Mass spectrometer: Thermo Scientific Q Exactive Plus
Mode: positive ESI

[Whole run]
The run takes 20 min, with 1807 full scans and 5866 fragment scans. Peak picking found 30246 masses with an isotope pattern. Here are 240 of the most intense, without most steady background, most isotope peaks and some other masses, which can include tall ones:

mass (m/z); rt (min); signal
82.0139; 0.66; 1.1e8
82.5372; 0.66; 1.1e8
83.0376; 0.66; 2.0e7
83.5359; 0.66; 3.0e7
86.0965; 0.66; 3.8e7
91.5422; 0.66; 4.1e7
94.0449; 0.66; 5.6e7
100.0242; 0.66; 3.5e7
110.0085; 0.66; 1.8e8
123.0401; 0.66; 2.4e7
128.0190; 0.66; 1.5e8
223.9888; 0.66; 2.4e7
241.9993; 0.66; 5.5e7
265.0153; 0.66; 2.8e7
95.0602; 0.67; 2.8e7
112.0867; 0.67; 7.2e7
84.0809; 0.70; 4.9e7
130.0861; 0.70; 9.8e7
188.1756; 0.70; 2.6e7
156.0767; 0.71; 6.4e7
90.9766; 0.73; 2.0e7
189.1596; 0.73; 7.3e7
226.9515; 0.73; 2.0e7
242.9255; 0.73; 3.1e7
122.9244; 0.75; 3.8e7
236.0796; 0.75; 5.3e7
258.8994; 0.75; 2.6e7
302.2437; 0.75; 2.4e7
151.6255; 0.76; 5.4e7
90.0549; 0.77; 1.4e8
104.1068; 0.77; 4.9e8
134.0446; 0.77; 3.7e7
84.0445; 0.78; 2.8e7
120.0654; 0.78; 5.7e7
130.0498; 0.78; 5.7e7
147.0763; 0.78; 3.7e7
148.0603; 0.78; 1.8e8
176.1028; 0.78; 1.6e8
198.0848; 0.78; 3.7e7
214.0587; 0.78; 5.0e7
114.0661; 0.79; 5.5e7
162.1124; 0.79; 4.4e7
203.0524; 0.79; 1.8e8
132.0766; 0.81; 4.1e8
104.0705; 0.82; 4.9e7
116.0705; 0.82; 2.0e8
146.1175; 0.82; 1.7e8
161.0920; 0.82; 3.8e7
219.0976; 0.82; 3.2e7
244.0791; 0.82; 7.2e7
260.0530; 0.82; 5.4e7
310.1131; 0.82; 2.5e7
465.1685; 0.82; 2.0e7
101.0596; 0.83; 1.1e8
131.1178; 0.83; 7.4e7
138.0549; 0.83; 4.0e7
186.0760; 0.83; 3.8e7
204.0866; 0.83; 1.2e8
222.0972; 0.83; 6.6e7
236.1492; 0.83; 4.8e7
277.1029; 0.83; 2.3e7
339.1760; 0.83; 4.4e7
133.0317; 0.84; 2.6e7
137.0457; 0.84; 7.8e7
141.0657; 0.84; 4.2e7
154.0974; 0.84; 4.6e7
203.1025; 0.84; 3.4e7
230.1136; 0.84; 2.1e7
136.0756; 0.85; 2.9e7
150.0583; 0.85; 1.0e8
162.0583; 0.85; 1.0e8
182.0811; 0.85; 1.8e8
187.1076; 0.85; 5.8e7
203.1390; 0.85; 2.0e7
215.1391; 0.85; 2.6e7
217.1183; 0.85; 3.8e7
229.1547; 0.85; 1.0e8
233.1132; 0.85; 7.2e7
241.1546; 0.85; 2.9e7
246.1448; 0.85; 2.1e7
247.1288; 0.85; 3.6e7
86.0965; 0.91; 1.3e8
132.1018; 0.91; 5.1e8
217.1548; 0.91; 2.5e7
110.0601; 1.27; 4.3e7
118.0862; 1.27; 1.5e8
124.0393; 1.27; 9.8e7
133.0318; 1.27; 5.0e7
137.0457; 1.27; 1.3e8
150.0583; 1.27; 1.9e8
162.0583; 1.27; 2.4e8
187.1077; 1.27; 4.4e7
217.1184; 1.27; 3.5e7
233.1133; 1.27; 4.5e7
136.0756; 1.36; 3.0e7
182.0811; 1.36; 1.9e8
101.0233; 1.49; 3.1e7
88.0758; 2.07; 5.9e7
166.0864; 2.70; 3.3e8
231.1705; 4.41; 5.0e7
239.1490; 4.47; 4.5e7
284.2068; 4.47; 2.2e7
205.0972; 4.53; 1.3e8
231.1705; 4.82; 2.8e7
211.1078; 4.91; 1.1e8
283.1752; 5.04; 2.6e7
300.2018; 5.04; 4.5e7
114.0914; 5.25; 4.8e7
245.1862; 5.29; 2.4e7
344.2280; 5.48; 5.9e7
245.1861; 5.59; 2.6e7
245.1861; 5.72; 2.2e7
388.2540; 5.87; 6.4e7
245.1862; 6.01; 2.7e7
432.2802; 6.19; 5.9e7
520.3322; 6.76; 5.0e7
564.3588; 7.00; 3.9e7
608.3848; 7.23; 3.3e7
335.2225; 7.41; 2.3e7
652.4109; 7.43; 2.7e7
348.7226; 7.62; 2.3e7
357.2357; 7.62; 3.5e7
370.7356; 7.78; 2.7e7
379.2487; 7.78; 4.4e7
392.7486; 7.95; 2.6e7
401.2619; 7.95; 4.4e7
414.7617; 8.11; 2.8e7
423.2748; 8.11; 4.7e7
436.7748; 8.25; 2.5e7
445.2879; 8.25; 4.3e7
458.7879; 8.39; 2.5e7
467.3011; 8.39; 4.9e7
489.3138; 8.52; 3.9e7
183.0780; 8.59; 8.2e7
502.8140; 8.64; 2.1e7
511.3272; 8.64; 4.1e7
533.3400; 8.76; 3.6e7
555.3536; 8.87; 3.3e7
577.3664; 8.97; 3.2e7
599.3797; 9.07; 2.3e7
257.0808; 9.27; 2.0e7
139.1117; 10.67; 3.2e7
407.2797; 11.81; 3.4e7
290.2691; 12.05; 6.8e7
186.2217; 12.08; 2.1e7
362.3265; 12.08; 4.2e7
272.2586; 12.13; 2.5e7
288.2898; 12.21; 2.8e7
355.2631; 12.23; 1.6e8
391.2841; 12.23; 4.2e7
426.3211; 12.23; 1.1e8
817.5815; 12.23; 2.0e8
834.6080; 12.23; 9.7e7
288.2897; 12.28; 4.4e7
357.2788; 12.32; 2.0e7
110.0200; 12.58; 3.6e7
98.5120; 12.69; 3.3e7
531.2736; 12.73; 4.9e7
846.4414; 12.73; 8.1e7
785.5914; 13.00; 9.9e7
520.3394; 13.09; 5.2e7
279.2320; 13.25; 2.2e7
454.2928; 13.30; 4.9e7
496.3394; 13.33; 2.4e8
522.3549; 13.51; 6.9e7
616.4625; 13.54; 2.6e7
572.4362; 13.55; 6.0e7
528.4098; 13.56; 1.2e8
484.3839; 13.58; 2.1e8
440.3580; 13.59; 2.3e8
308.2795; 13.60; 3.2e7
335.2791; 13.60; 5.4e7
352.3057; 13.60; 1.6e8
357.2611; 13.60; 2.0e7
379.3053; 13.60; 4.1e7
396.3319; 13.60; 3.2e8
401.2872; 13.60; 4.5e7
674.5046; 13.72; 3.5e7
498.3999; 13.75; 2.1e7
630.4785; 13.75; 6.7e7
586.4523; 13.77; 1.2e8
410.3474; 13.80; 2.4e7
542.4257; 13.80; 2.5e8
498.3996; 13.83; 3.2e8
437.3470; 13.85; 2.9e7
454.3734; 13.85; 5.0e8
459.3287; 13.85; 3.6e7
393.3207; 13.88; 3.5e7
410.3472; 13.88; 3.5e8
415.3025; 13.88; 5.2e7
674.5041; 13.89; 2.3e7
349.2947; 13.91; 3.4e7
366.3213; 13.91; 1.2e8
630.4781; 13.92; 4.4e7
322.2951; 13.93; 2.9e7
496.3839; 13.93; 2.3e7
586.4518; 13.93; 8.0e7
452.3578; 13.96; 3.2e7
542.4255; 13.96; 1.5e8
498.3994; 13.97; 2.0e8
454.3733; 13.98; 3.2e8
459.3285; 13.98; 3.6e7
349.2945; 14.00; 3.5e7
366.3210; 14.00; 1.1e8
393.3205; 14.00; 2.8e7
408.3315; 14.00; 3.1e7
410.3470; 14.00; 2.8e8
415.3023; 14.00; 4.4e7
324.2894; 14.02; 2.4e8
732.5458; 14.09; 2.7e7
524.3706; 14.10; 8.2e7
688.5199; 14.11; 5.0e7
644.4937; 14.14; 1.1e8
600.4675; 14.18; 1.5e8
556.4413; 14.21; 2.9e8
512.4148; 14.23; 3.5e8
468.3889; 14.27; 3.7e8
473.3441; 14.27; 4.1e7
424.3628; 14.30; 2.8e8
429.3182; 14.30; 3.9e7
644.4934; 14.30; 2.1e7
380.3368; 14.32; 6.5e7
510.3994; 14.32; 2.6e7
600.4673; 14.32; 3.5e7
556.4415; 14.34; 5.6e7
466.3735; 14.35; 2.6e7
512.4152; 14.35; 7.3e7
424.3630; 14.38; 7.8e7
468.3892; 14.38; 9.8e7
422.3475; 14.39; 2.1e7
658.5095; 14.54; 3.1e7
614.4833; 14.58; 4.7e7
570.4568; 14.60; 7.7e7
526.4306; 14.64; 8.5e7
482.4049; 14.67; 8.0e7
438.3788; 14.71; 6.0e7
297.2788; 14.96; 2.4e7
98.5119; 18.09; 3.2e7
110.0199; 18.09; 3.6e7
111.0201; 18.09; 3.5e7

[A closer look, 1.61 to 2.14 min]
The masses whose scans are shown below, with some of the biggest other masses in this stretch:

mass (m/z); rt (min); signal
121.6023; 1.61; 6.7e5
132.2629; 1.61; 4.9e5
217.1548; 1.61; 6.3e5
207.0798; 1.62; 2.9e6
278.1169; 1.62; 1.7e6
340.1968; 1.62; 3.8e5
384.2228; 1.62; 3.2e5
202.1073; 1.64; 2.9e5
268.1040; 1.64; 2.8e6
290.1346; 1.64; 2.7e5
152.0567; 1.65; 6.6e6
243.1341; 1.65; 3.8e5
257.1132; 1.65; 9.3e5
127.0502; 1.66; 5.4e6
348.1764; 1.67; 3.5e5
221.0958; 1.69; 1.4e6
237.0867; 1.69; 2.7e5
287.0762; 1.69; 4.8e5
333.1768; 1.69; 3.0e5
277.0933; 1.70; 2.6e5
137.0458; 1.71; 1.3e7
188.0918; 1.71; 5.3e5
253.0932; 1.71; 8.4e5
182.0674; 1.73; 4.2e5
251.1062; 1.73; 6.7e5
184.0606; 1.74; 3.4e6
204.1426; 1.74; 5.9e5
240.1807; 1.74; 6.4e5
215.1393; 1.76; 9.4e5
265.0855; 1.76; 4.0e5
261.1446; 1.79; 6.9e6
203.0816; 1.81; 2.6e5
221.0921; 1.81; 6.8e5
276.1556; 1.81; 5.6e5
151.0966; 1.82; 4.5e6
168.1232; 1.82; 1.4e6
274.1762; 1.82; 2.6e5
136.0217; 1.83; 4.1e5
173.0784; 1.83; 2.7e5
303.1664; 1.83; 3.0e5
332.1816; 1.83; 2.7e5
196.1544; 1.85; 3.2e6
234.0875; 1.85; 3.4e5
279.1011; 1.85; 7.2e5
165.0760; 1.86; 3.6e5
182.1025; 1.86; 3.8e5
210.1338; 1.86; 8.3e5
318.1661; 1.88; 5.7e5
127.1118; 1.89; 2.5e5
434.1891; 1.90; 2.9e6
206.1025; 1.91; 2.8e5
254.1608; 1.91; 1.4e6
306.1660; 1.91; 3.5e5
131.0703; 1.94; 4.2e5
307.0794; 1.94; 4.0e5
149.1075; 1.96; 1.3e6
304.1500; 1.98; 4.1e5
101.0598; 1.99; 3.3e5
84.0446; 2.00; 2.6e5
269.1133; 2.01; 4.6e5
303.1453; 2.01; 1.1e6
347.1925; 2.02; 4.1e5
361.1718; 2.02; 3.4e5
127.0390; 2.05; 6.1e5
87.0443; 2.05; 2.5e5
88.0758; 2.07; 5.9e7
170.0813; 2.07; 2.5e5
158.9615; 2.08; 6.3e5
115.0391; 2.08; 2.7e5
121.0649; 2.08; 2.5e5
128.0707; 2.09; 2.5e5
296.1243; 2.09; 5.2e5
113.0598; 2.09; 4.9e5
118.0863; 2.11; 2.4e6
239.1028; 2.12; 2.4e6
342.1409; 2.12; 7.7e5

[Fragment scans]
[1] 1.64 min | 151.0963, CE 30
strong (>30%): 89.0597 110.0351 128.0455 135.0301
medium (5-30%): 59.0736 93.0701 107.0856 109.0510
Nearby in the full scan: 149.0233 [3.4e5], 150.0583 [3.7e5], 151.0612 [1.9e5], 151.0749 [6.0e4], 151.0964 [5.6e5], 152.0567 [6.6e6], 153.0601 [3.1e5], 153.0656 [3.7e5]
Likely Triethylene glycol, OCCOCCOCCO (C6H14O4, [M+H]+).

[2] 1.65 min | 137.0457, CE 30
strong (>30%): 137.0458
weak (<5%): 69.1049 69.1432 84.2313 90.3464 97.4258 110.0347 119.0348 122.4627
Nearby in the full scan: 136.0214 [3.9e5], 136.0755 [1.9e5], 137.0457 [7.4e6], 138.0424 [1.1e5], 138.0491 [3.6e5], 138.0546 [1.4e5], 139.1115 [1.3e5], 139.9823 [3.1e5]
Ion formula C5H5N4O+; adduct and structure open. May be an in-source fragment.

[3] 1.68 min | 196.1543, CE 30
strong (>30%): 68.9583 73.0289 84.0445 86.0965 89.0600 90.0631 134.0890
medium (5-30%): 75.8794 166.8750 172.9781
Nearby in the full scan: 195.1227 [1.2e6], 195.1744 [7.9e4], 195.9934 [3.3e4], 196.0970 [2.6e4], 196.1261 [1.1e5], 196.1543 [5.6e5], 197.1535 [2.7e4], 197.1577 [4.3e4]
Tentative composition C8H22NO4+.

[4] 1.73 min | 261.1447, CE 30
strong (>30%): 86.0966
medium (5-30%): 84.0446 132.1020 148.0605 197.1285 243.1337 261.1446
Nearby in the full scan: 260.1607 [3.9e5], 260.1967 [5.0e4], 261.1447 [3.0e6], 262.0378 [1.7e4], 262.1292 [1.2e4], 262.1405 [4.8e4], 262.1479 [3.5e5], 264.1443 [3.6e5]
[M+H]+ of C11H20N2O5; probably Leu-Glu, CC(C)CC(N)C(=O)NC(CCC(=O)O)C(=O)O or a near isomer. Estimated probability 0.88.
Peak assignments:
261.1446 precursor
243.1337 C11H19N2O4+ (H2O lost)
197.1285 C10H17N2O2+ (CH2O2 + H2O lost)
148.0605 C5H10NO4+
132.1020 C6H14NO2+
86.0966 C5H12N+
84.0446 C4H6NO+

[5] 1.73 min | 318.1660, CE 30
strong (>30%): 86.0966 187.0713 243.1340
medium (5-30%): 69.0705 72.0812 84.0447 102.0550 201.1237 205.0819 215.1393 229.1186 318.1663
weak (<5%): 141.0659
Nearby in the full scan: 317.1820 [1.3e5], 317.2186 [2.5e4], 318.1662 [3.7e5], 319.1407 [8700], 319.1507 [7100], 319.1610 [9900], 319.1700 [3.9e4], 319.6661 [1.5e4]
[M+H]+ of C13H23N3O6; a weak lead is Ile-Glu-Gly, CCC(C)C(N)C(=O)NC(CCC(=O)O)C(=O)NCC(=O)O or something close to it. Estimated probability 0.52.
Peak assignments:
318.1663 precursor
243.1340 C11H19N2O4+ (C2H5NO2 lost)
229.1186 C10H17N2O4+ (C3H7NO2 lost)
215.1393 C10H19N2O3+
205.0819 C7H13N2O5+
201.1237 C9H17N2O3+
187.0713 C7H11N2O4+
141.0659 C6H9N2O2+
102.0550 C4H8NO2+
86.0966 C5H12N+
84.0447 C4H6NO+
72.0812 C4H10N+
69.0705 C5H9+

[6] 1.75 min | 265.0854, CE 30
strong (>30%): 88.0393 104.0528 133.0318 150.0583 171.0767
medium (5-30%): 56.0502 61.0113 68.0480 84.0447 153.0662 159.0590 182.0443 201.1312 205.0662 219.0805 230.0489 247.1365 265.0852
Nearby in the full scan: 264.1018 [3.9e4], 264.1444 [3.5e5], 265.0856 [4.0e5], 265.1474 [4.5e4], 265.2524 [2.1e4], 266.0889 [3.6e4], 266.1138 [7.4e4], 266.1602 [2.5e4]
[M+H]+ of C9H16N2O5S; a weak lead is Asp-Met, CSCCC(NC(=O)C(N)CC(=O)O)C(=O)O or something close to it. Estimated probability 0.61.
Peak assignments:
265.0852 precursor
230.0489 C9H12NO4S+ (H2O + NH3 lost)
219.0805 C8H15N2O3S+ (CH2O2 lost)
182.0443 C8H8NO4+
171.0767 C7H11N2O3+ (C2H6O2S lost)
159.0590 C6H11N2OS+
153.0662 C7H9N2O2+
150.0583 C5H12NO2S+
133.0318 C5H9O2S+
104.0528 C4H10NS+
88.0393 C3H6NO2+
84.0447 C4H6NO+
61.0113 C2H5S+
56.0502 C3H6N+

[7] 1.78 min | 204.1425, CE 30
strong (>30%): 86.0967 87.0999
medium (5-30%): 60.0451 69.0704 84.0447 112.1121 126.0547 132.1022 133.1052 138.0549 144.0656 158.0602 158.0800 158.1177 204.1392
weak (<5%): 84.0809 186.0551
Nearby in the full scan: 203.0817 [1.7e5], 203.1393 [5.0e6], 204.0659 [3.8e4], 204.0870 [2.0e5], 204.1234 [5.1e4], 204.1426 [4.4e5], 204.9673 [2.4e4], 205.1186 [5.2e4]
C9H19N2O3+; most likely C9H18N2O3 as [M+H]+. No structure assigned. The selected precursor is its M+1 isotope peak. Estimated probability 0.92.

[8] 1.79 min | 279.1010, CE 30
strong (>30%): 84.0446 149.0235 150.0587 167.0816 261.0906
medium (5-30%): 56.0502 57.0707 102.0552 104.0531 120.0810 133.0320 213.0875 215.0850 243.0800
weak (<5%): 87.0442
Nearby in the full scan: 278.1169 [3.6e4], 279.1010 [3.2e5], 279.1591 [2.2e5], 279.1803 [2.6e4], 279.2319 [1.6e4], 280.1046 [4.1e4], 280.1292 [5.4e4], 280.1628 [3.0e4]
[M+H]+ of C10H18N2O5S; a weak lead is Glu-Met, CSCCC(NC(=O)C(N)CCC(=O)O)C(=O)O or something close to it. Estimated probability 0.61.
Peak assignments:
261.0906 C10H17N2O4S+ (H2O lost)
243.0800 C10H15N2O3S+ (2 H2O lost)
215.0850 C9H15N2O2S+ (CH2O2 + H2O lost)
213.0875 C9H13N2O4+
167.0816 C8H11N2O2+
150.0587 C5H12NO2S+
149.0235 C8H5O3+
133.0320 C5H9O2S+
120.0810 C8H10N+
104.0531 C4H10NS+
102.0552 C4H8NO2+
87.0442 C4H7O2+
84.0446 C4H6NO+
57.0707 C4H9+
56.0502 C3H6N+

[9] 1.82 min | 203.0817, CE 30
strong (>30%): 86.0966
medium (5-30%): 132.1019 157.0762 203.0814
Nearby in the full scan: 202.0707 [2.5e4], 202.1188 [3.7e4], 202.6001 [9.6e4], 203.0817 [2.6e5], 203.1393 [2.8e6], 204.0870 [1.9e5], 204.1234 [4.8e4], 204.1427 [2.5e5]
Low-mass fragments fit 157.0762 C10H9N2+. The spectrum may be mixed.

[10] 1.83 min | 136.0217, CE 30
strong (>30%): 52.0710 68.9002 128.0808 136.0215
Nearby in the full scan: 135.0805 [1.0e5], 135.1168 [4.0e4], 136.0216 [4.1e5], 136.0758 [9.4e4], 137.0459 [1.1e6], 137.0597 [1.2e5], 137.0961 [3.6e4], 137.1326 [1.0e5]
Tentative composition C7H6NS+. Much of the strong signal is not assigned to this ion.

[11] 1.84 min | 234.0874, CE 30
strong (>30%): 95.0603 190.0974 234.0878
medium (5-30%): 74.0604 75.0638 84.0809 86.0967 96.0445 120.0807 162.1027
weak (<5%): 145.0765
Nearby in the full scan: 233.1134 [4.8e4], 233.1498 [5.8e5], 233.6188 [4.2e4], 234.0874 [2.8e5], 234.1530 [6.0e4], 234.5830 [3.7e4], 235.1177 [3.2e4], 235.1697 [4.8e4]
Tentative composition C11H12N3O3+. The call may need more than this one scan. Estimated probability 0.79.
Candidates for C11H11N3O3 [M+H]+, with the chance of each:
O=Cc1cccn1C(Cc1cnc[nH]1)C(=O)O (in silico) 12%
something else 88%
Peak assignments:
234.0878 precursor
190.0974 C10H12N3O+ (CO2 lost)
162.1027 C9H12N3+ (C2O3 lost)
145.0765 C9H9N2+ (C2H3NO3 lost)
120.0807 C8H10N+
96.0445 C5H6NO+
95.0603 C5H7N2+
74.0604 C3H8NO+

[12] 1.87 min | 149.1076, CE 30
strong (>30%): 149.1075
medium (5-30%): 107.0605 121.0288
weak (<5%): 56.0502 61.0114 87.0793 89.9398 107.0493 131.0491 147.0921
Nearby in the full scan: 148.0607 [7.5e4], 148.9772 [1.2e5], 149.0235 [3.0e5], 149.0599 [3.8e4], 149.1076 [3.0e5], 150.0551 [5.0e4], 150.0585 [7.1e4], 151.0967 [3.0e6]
Precursor loses C3H6 to 107.0605. Low-mass fragments fit 147.0921 C9H11N2+, 107.0605 C6H7N2+. The spectrum may be mixed.

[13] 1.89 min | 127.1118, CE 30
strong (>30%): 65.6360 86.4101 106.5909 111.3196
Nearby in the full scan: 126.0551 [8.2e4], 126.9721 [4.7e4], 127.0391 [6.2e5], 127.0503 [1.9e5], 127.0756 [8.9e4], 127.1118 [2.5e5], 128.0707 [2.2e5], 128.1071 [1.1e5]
Tentative composition C8H15O+. A better scan would help confirm this. Much of the strong signal is not assigned to this ion. The spectrum may be mixed.

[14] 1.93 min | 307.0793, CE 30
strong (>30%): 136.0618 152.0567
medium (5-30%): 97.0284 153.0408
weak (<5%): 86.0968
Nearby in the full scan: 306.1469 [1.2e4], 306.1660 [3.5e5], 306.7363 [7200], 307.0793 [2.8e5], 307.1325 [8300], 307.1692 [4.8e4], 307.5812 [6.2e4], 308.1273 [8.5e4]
Ranked ion formulas (unconfirmed): C11H11N6O5+ 0.09. Low-mass fragments fit 136.0618 C5H6N5+, 97.0284 C5H5O2+.

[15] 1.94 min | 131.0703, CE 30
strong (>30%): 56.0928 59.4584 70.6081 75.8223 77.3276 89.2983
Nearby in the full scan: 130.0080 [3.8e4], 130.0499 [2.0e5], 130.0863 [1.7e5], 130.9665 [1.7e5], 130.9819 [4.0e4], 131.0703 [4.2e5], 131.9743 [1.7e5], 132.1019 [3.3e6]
Tentative composition C6H11O3+. A better scan would help confirm this. Much of the strong signal is not assigned to this ion.

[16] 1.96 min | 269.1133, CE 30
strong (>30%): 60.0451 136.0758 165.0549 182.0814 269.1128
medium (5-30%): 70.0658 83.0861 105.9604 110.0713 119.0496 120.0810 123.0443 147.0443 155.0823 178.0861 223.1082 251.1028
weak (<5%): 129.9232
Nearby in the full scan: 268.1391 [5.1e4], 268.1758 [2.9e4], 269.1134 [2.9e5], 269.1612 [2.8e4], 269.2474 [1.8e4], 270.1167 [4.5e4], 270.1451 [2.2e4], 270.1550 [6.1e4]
[M+H]+ of C12H16N2O5; probably Ser-Tyr, NC(CO)C(=O)NC(Cc1ccc(O)cc1)C(=O)O or a near isomer. Estimated probability 0.74.
Peak assignments:
269.1128 precursor
251.1028 C12H15N2O4+ (H2O lost)
223.1082 C11H15N2O3+ (CH2O2 lost)
182.0814 C9H12NO3+ (C3H5NO2 lost)
178.0861 C10H12NO2+ (C2H5NO3 lost)
165.0549 C9H9O3+
155.0823 C7H11N2O2+
147.0443 C9H7O2+
136.0758 C8H10NO+
123.0443 C7H7O2+
120.0810 C8H10N+
119.0496 C8H7O+
83.0861 C6H11+
70.0658 C4H8N+
60.0451 C2H6NO+

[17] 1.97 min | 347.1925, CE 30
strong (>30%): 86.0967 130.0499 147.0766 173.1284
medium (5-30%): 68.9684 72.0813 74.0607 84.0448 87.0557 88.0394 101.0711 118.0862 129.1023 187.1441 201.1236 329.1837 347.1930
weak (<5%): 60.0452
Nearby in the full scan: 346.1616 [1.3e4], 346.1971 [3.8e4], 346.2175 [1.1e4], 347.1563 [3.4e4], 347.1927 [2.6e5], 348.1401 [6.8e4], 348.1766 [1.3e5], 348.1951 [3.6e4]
C14H27N4O6+; most likely C14H26N4O6 as [M+H]+. No structure assigned. Estimated probability 0.97.
Candidates for C14H26N4O6 [M+H]+, with the chance of each:
Leu-Ser-Gln, CC(C)CC(N)C(=O)NC(CO)C(=O)NC(CCC(N)=O)C(=O)O 8%
Ser-Leu-Gln, CC(C)CC(NC(=O)C(N)CO)C(=O)NC(CCC(N)=O)C(=O)O 6%
something else 86%
Peak assignments:
347.1930 precursor
201.1236 C9H17N2O3+
187.1441 C9H19N2O2+
173.1284 C8H17N2O2+
147.0766 C5H11N2O3+
130.0499 C5H8NO3+
129.1023 C6H13N2O+
118.0862 C5H12NO2+
101.0711 C4H9N2O+
88.0394 C3H6NO2+
87.0557 C3H7N2O+
86.0967 C5H12N+
84.0448 C4H6NO+
74.0607 C3H8NO+
72.0813 C4H10N+
60.0452 C2H6NO+

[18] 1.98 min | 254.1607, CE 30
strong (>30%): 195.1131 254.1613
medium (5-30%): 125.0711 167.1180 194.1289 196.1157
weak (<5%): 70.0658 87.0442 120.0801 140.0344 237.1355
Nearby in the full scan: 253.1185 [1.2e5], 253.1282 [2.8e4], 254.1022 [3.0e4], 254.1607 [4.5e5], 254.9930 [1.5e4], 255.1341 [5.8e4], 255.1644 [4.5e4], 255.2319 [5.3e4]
[M+H]+ of C11H19N5O2; a weak lead is Verpacamide A, NC(N)=NCCCC1NC(=O)C2CCCN2C1=O or something close to it. Estimated probability 0.59. Class: Carboxylic acids and derivatives.
Peak assignments:
254.1613 precursor
237.1355 C11H17N4O2+ (NH3 lost)
195.1131 C10H15N2O2+ (CH5N3 lost)
194.1289 C10H16N3O+ (CH4N2O lost)
167.1180 C9H15N2O+ (C2H5N3O lost)
125.0711 C6H9N2O+
120.0801 C8H10N+
87.0442 C4H7O2+
70.0658 C4H8N+

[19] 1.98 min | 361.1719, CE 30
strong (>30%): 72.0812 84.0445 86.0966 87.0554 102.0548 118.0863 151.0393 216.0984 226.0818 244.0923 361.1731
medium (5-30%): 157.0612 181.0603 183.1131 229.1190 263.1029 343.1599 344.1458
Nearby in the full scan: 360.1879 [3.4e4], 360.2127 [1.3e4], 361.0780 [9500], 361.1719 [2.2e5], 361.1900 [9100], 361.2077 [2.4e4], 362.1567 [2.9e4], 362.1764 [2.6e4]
[M+H]+ of C14H24N4O7; a weak lead is Asn-Glu-Val, CC(C)C(NC(=O)C(CCC(=O)O)NC(=O)C(N)CC(N)=O)C(=O)O or something close to it. Estimated probability 0.65.
Peak assignments:
361.1731 precursor
344.1458 C14H22N3O7+ (NH3 lost)
263.1029 C13H15N2O4+
244.0923 C9H14N3O5+
229.1190 C10H17N2O4+
226.0818 C9H12N3O4+
216.0984 C8H14N3O4+
183.1131 C9H15N2O2+
181.0603 C8H9N2O3+
157.0612 C6H9N2O3+
151.0393 C8H7O3+
118.0863 C5H12NO2+
102.0548 C4H8NO2+
87.0554 C3H7N2O+
86.0966 C5H12N+
84.0445 C4H6NO+
72.0812 C4H10N+

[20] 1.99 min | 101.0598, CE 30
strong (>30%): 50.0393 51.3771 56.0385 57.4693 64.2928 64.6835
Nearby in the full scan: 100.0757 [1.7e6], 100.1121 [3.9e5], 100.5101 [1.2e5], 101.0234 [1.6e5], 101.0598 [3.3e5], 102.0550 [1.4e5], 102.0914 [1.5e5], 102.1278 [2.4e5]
Tentative composition C5H9O2+. A better scan would help confirm this. Much of the strong signal is not assigned to this ion. The spectrum may be mixed.

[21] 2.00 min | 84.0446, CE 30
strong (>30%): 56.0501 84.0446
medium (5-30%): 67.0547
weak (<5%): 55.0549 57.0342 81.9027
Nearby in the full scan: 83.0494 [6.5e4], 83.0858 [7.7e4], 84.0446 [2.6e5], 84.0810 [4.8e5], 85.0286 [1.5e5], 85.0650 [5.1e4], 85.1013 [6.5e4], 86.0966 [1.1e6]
C4H6NO+; most likely C4H5NO as [M+H]+. No structure assigned. Estimated probability 0.80. The spectrum may be mixed.
Peak assignments:
84.0446 precursor
57.0342 C3H5O+ (HCN lost)
56.0501 C3H6N+ (CO lost)

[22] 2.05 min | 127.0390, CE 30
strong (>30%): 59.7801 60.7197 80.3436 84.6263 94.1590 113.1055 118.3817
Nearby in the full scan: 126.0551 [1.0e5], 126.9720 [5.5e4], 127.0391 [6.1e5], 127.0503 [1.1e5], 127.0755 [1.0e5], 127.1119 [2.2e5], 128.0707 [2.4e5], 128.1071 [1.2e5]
Tentative composition C6H7O3+. A better scan would help confirm this. Much of the strong signal is not assigned to this ion.

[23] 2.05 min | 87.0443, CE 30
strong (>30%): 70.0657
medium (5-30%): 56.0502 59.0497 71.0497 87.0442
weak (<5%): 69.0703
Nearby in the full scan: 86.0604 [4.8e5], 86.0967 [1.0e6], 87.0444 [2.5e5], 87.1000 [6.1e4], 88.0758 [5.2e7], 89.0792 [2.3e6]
Low-mass fragments fit 71.0497 C4H7O+, 59.0497 C3H7O+.

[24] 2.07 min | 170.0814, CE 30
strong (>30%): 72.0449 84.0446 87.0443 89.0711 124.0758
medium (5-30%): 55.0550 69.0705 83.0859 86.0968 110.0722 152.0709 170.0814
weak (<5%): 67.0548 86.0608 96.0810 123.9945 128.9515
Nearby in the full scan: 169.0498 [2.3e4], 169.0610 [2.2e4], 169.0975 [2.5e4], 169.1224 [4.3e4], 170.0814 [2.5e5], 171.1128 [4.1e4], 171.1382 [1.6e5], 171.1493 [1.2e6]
Tentative composition C8H12NO3+. The call may need more than this one scan. Estimated probability 0.69.
Peak assignments:
170.0814 precursor
152.0709 C8H10NO2+ (H2O lost)
124.0758 C7H10NO+ (CH2O2 lost)
96.0810 C6H10N+ (C2H2O3 lost)
87.0443 C4H7O2+ (C4H5NO lost)
86.0968 C5H12N+ (C3O3 lost)
86.0608 C4H8NO+ (C4H4O2 lost)
84.0446 C4H6NO+ (C4H6O2 lost)
83.0859 C6H11+ (C2HNO3 lost)
72.0449 C3H6NO+ (C5H6O2 lost)
69.0705 C5H9+
67.0548 C5H7+
55.0550 C4H7+

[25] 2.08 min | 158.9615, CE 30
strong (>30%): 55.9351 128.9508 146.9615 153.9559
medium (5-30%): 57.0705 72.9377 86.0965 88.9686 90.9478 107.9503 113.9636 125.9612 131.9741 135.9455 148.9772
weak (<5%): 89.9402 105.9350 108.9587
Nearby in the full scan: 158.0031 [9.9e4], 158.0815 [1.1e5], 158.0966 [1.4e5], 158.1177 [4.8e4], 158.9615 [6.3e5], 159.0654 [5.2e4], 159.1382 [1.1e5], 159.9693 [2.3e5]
Likely salt cluster ion. Estimated probability 0.80.

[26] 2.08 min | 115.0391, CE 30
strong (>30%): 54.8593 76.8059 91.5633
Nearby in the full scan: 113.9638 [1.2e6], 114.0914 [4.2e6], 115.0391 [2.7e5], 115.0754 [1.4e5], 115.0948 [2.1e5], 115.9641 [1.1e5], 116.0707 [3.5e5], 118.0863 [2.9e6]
Tentative composition C5H7O3+. May be an in-source fragment. Much of the strong signal is not assigned to this ion. The spectrum may be mixed.

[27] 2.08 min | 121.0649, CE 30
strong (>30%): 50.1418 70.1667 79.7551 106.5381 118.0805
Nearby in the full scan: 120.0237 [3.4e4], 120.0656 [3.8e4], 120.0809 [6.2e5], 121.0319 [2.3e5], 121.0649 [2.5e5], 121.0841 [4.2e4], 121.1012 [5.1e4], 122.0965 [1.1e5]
Tentative composition C8H9O+. May be an in-source fragment. Much of the strong signal is not assigned to this ion. The spectrum may be mixed.

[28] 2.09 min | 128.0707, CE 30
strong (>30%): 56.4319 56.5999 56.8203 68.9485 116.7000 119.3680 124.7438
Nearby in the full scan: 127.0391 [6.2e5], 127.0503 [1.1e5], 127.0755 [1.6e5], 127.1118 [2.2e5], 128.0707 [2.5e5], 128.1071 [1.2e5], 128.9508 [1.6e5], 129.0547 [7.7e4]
Tentative composition C6H10NO2+. A better scan would help confirm this. Much of the strong signal is not assigned to this ion.

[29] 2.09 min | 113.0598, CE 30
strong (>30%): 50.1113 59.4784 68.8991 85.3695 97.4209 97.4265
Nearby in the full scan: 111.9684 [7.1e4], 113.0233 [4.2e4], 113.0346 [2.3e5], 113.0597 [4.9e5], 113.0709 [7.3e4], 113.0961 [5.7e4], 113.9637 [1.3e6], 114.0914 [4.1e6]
Tentative composition C6H9O2+. A better scan would help confirm this. Much of the strong signal is not assigned to this ion. The spectrum may be mixed.

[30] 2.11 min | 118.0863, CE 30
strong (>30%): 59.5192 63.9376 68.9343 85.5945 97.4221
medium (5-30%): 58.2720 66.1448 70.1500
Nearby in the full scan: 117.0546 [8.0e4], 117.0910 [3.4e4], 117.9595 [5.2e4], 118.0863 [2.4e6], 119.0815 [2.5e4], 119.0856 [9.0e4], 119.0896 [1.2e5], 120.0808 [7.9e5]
Tentative composition C5H12NO2+. A better scan would help confirm this. Much of the strong signal is not assigned to this ion.

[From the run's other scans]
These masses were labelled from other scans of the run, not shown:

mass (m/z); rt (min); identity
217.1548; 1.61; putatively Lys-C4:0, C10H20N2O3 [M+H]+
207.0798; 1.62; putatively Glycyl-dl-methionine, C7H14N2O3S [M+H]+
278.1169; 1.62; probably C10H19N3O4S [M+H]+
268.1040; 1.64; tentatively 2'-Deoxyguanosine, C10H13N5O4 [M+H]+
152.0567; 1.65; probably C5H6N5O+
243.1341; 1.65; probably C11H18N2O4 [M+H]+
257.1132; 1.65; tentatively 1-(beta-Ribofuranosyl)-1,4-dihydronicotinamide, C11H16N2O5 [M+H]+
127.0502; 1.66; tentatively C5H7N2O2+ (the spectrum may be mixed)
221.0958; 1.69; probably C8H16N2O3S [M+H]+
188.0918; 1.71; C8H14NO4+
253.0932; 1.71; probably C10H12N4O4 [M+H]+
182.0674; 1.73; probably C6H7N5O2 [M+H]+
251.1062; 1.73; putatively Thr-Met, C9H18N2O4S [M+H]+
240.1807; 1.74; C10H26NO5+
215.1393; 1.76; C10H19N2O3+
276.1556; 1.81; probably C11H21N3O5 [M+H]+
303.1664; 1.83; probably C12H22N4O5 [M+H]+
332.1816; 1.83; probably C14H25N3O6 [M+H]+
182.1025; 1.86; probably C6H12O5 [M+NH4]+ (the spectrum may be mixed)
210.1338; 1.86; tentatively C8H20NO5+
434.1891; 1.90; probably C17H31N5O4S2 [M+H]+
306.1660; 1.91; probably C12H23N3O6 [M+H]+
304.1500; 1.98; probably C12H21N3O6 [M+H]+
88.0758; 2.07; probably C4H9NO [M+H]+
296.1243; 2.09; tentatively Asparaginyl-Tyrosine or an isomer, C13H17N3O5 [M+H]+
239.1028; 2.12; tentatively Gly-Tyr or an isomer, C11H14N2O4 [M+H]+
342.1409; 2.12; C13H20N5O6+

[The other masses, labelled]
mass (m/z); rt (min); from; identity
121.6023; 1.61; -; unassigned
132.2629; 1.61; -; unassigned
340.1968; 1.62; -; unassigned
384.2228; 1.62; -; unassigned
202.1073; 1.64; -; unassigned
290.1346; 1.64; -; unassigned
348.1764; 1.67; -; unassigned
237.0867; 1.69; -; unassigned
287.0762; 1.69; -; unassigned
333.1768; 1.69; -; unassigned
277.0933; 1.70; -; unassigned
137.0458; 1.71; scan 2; probably C5H5N4O+
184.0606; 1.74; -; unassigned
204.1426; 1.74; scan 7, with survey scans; probably an isotope peak of 203.1392
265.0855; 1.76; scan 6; tentatively Asp-Met or an isomer, C9H16N2O5S [M+H]+
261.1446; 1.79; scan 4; likely Leu-Glu or an isomer, C11H20N2O5 [M+H]+
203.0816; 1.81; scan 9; unassigned
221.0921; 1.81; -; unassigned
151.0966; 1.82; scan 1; likely Triethylene glycol, C6H14O4 [M+H]+, usually a lab contaminant
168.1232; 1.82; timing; probably [M+NH4]+ of the molecule that gives 151.0966 (likely Triethylene glycol), usually a lab contaminant
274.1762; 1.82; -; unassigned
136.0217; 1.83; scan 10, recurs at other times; tentatively C7H6NS+ (the spectrum may be mixed) (perhaps background, or a peak's tail)
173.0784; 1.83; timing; probably [M+Na]+ of the molecule that gives 151.0966 (likely Triethylene glycol), usually a lab contaminant
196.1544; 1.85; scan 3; tentatively C8H22NO4+
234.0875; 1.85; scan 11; tentatively C11H12N3O3+
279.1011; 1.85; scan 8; tentatively Glu-Met or an isomer, C10H18N2O5S [M+H]+
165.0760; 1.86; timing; probably [M+H]+ of the molecule that gives 182.1025 (C6H12O5)
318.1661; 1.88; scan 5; tentatively Ile-Glu-Gly or an isomer, C13H23N3O6 [M+H]+
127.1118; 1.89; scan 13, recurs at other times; tentatively C8H15O+ (the spectrum may be mixed) (perhaps background, or a peak's tail)
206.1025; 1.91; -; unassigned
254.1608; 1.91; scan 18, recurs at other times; tentatively Verpacamide A or an isomer, C11H19N5O2 [M+H]+ (perhaps background, or a peak's tail)
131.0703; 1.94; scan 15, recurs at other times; tentatively C6H11O3+ (the spectrum may be mixed) (perhaps background, or a peak's tail)
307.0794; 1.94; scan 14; unassigned
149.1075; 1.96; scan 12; unassigned
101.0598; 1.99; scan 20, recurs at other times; tentatively C5H9O2+ (the spectrum may be mixed) (perhaps background, or a peak's tail)
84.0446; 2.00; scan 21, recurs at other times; probably C4H5NO [M+H]+ (the spectrum may be mixed) (perhaps background, or a peak's tail)
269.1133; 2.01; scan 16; likely Ser-Tyr or an isomer, C12H16N2O5 [M+H]+
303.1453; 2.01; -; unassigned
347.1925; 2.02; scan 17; probably C14H26N4O6 [M+H]+
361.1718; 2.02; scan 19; tentatively Asn-Glu-Val or an isomer, C14H24N4O7 [M+H]+
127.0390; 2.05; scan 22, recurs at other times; tentatively C6H7O3+ (the spectrum may be mixed) (perhaps background, or a peak's tail)
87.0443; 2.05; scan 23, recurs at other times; unassigned (perhaps background, or a peak's tail)
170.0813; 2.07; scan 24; tentatively C8H12NO3+
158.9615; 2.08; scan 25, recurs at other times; probably a salt cluster ion (perhaps background, or a peak's tail)
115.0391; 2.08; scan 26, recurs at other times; tentatively C5H7O3+ (the spectrum may be mixed) (perhaps background, or a peak's tail)
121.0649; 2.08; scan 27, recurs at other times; tentatively C8H9O+ (the spectrum may be mixed) (perhaps background, or a peak's tail)
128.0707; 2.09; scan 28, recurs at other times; tentatively C6H10NO2+ (the spectrum may be mixed) (perhaps background, or a peak's tail)
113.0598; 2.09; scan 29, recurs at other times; tentatively C6H9O2+ (the spectrum may be mixed) (perhaps background, or a peak's tail)
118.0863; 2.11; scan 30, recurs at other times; tentatively C5H12NO2+ (the spectrum may be mixed) (perhaps background, or a peak's tail)

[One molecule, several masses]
- At 1.82 min, 3 masses probably come from one molecule, likely Triethylene glycol (C6H14O4), usually a lab contaminant: 151.0966 [M+H]+, 173.0784 [M+Na]+ and 168.1232 [M+NH4]+.
- At 1.86 min, 2 masses probably come from one molecule, C6H12O5: 182.1025 [M+NH4]+ and 165.0760 [M+H]+.